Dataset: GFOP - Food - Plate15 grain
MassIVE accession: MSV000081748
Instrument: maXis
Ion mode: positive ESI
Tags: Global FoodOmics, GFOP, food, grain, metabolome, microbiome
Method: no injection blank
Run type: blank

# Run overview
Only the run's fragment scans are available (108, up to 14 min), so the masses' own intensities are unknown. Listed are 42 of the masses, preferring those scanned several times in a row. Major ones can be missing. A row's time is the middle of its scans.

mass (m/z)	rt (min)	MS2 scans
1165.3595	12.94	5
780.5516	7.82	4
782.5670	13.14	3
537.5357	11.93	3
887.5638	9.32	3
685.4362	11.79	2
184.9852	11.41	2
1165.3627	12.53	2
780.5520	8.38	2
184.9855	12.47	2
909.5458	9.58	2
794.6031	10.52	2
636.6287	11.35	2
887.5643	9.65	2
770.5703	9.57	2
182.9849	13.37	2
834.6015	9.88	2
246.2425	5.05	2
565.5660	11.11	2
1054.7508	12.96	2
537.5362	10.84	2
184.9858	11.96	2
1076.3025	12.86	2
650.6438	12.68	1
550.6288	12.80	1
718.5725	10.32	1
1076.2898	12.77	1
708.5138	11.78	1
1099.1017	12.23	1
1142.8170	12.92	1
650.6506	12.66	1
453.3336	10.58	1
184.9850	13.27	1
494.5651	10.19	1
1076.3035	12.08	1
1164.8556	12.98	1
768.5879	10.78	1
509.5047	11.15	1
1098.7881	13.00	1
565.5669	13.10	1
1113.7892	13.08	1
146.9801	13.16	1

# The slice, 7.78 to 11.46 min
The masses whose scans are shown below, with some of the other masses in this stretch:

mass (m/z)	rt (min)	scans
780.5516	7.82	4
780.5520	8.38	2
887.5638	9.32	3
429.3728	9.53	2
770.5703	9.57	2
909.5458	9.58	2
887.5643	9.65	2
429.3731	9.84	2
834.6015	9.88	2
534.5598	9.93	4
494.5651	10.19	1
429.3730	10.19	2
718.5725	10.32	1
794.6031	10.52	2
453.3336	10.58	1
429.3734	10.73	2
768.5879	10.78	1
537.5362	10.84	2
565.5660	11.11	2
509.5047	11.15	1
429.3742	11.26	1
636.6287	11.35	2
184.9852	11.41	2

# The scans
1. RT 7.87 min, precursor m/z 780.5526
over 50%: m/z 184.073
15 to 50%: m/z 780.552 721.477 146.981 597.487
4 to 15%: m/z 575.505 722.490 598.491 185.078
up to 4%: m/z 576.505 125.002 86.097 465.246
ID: Tentative composition C42H80NNaO8P+. Class: Glycerophospholipids.
Peak assignments: m/z 146.981 C2H5NaO4P+; m/z 575.505 C37H67O4+; m/z 721.477 C39H71NaO8P+ loss of C3H9N; m/z 780.552 precursor

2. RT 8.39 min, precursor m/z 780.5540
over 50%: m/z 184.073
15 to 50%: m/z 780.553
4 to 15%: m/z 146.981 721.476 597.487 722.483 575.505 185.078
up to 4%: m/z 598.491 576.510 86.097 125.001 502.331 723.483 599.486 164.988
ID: Tentative composition C42H80NNaO8P+. Class: Glycerophospholipids.
Peak assignments: m/z 146.981 C2H5NaO4P+; m/z 575.505 C37H67O4+; m/z 721.476 C39H71NaO8P+ loss of C3H9N; m/z 780.553 precursor

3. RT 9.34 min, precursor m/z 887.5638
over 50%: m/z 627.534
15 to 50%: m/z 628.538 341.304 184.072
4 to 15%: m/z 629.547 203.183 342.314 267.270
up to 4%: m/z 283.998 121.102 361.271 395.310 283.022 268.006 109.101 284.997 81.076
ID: A weak lead: PI 38:4, C47H83O13P, [M+H]+. Another ion of the same compound would help confirm this.
Peak assignments: m/z 341.304 C21H41O3+; m/z 627.534 C41H71O4+; m/z 629.547 C41H73O4+

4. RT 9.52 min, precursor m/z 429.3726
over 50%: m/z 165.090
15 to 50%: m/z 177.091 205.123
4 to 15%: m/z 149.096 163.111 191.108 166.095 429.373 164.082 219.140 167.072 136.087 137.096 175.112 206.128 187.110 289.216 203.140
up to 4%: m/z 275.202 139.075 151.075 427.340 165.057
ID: Tentative composition C29H49O2+.
Peak assignments: m/z 137.096 C9H13O+; m/z 149.096 C10H13O+; m/z 163.111 C11H15O+; m/z 164.082 C10H12O2+•; m/z 165.090 C10H13O2+; m/z 175.112 C12H15O+; m/z 177.091 C11H13O2+; m/z 205.123 C13H17O2+; m/z 289.216 C19H29O2+ loss of C10H20; m/z 429.373 precursor

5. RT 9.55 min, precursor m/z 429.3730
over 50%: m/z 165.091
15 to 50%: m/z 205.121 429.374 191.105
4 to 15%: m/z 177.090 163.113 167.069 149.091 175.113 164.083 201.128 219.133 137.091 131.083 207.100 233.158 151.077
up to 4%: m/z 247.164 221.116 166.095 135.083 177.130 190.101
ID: Composition C29H49O2+; not identified further. Class: Prenol lipids. This scan alone may not settle the call.
Peak assignments: m/z 165.091 C10H13O2+; m/z 177.090 C11H13O2+; m/z 201.128 C14H17O+; m/z 429.374 precursor

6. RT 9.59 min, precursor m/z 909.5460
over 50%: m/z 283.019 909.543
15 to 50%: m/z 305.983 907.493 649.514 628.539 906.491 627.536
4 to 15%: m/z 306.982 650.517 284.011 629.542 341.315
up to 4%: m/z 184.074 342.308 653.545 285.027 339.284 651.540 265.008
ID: A weak lead: PI 38:4, C47H83O13P, [M+Na]+.
Peak assignments: m/z 283.019 C6H13NaO9P+; m/z 306.982 C7H9NaO10P+; m/z 909.543 precursor

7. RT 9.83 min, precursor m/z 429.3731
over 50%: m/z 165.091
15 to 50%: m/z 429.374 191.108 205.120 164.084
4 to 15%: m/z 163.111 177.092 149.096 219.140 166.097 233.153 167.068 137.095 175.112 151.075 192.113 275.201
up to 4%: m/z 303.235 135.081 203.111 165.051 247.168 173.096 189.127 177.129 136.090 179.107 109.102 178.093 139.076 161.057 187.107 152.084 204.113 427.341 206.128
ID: Likely formula C29H48O2 ([M+H]+, ion C29H49O2+). Class: Prenol lipids.
Peak assignments: m/z 149.096 C10H13O+; m/z 151.075 C9H11O2+; m/z 163.111 C11H15O+; m/z 165.091 C10H13O2+; m/z 175.112 C12H15O+; m/z 177.092 C11H13O2+; m/z 233.153 C15H21O2+ loss of C14H28; m/z 275.201 C18H27O2+ loss of C11H22; m/z 429.374 precursor

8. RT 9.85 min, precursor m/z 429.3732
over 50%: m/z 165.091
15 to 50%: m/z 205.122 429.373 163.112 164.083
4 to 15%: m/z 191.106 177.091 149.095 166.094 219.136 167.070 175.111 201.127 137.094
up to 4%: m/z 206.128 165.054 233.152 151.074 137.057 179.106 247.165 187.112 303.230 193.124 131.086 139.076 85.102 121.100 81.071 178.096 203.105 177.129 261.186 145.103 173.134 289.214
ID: Likely formula C29H48O2 ([M+H]+, ion C29H49O2+). Class: Prenol lipids.
Peak assignments: m/z 149.095 C10H13O+; m/z 163.112 C11H15O+; m/z 164.083 C10H12O2+•; m/z 165.091 C10H13O2+; m/z 175.111 C12H15O+; m/z 177.091 C11H13O2+; m/z 191.106 C12H15O2+; m/z 201.127 C14H17O+; m/z 205.122 C13H17O2+; m/z 429.373 precursor

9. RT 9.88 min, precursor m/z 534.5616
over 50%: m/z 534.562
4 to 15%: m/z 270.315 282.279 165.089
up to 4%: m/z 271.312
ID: Tentatively N-octadecyloctadec-9-enamide, CCCCCCCCC=CCCCCCCCC(=O)NCCCCCCCCCCCCCCCCCC or a related isomer (C36H71NO, [M+H]+).
Peak assignments: m/z 270.315 C18H40N+; m/z 282.279 C18H36NO+; m/z 534.562 precursor

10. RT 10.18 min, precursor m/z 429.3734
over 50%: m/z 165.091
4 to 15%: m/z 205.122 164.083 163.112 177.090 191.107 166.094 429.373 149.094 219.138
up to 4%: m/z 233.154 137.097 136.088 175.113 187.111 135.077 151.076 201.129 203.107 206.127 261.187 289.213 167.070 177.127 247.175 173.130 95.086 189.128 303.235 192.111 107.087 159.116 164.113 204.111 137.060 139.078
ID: Likely formula C29H48O2 ([M+H]+, ion C29H49O2+). Class: Prenol lipids.
Peak assignments: m/z 163.112 C11H15O+; m/z 164.083 C10H12O2+•; m/z 165.091 C10H13O2+; m/z 177.090 C11H13O2+; m/z 191.107 C12H15O2+; m/z 205.122 C13H17O2+; m/z 219.138 C14H19O2+; m/z 429.373 precursor

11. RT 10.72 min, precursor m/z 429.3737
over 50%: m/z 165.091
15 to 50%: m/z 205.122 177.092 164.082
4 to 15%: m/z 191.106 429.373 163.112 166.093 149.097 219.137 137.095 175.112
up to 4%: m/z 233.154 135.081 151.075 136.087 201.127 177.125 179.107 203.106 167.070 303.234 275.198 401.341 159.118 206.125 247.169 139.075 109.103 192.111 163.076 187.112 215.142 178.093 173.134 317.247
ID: Likely formula C29H48O2 ([M+H]+, ion C29H49O2+). Class: Prenol lipids.
Peak assignments: m/z 149.097 C10H13O+; m/z 163.112 C11H15O+; m/z 165.091 C10H13O2+; m/z 175.112 C12H15O+; m/z 177.092 C11H13O2+; m/z 191.106 C12H15O2+; m/z 205.122 C13H17O2+; m/z 219.137 C14H19O2+; m/z 429.373 precursor

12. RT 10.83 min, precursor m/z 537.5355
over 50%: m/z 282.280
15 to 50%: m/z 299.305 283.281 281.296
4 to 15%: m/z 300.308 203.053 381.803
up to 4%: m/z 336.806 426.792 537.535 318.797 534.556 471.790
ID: Tentatively N-[2-(hexadecanoylamino)ethyl]hexadecanamide, CCCCCCCCCCCCCCCC(=O)NCCNC(=O)CCCCCCCCCCCCCCC or a related isomer (C34H68N2O2, [M+H]+).
Peak assignments: m/z 281.296 C18H37N2+; m/z 282.280 C18H36NO+; m/z 299.305 C18H39N2O+; m/z 537.535 precursor

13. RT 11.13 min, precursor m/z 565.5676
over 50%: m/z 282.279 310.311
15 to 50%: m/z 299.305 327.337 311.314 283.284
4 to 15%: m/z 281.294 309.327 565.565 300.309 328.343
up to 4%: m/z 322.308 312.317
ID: Tentatively N-[2-(hexadecanoylamino)ethyl]octadecanamide, CCCCCCCCCCCCCCCCCC(=O)NCCNC(=O)CCCCCCCCCCCCCCC or a related isomer (C36H72N2O2, [M+H]+).
Ranked candidates for C36H72N2O2 [M+H]+: N-[2-(hexadecanoylamino)ethyl]octadecanamide, CCCCCCCCCCCCCCCCCC(=O)NCCNC(=O)CCCCCCCCCCCCCCC 43%; other 57%
Peak assignments: m/z 281.294 C18H37N2+; m/z 282.279 C18H36NO+; m/z 299.305 C18H39N2O+; m/z 309.327 C20H41N2+; m/z 310.311 C20H40NO+; m/z 327.337 C20H43N2O+; m/z 565.565 precursor

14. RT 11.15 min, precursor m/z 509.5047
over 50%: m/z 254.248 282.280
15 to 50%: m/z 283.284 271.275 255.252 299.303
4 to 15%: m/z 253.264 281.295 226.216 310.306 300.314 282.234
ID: Tentatively N-[2-(tetradecanoylamino)ethyl]hexadecanamide, CCCCCCCCCCCCCCCC(=O)NCCNC(=O)CCCCCCCCCCCCC or a related isomer (C32H64N2O2, [M+H]+). Class: Fatty Acyls.
Peak assignments: m/z 226.216 C14H28NO+; m/z 253.264 C16H33N2+; m/z 254.248 C16H32NO+; m/z 271.275 C16H35N2O+; m/z 281.295 C18H37N2+; m/z 282.280 C18H36NO+

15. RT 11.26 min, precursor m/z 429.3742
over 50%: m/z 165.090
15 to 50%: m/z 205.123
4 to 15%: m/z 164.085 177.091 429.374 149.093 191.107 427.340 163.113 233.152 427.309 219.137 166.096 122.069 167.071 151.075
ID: Tentative composition C29H49O2+. This scan alone may not settle the call.
Peak assignments: m/z 151.075 C9H11O2+; m/z 165.090 C10H13O2+; m/z 177.091 C11H13O2+; m/z 191.107 C12H15O2+; m/z 205.123 C13H17O2+; m/z 233.152 C15H21O2+ loss of C14H28; m/z 429.374 precursor

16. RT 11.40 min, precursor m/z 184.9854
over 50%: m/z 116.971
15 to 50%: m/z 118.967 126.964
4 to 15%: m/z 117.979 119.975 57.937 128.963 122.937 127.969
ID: Likely inorganic or metal-containing ion.

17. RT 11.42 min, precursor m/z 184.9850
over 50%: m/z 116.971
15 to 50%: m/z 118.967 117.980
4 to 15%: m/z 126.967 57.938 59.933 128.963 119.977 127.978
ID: Likely inorganic or metal-containing ion.

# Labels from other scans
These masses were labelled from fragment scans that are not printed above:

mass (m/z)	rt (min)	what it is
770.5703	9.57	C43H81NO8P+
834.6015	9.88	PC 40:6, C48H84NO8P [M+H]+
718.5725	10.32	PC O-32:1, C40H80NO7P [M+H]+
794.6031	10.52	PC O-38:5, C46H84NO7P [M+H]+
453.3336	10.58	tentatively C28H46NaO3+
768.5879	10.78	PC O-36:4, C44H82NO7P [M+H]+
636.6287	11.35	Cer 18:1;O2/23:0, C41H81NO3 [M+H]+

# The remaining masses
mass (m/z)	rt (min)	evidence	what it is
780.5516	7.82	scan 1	tentatively C42H80NNaO8P+
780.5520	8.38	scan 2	tentatively C42H80NNaO8P+
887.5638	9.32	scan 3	tentatively PI 38:4, C47H83O13P [M+H]+
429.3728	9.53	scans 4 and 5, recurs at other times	tentatively C29H49O2+ (perhaps background, or a peak's tail)
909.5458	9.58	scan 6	tentatively PI 38:4, C47H83O13P [M+Na]+
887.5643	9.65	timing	probably [M+H]+ of the molecule that gives 909.5458 (tentatively PI 38:4)
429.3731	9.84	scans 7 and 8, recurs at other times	probably C29H48O2 [M+H]+ (perhaps background, or a peak's tail)
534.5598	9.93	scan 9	tentatively N-octadecyloctadec-9-enamide or an isomer, C36H71NO [M+H]+, usually a lab contaminant
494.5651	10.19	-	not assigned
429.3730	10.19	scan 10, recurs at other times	probably C29H48O2 [M+H]+ (perhaps background, or a peak's tail)
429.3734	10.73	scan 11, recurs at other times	probably C29H48O2 [M+H]+ (perhaps background, or a peak's tail)
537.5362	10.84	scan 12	tentatively N-[2-(hexadecanoylamino)ethyl]hexadecanamide or an isomer, C34H68N2O2 [M+H]+, usually a lab contaminant
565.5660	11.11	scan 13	tentatively N-[2-(hexadecanoylamino)ethyl]octadecanamide or an isomer, C36H72N2O2 [M+H]+, usually a lab contaminant
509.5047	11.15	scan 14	tentatively N-[2-(tetradecanoylamino)ethyl]hexadecanamide or an isomer, C32H64N2O2 [M+H]+, usually a lab contaminant
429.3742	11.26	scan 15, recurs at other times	tentatively C29H49O2+ (perhaps background, or a peak's tail)
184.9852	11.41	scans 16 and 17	probably an inorganic or metal-containing ion

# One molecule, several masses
- At 9.58 min, 2 masses probably come from one molecule, tentatively PI 38:4 (C47H83O13P): 909.5458 [M+Na]+ and 887.5643 [M+H]+.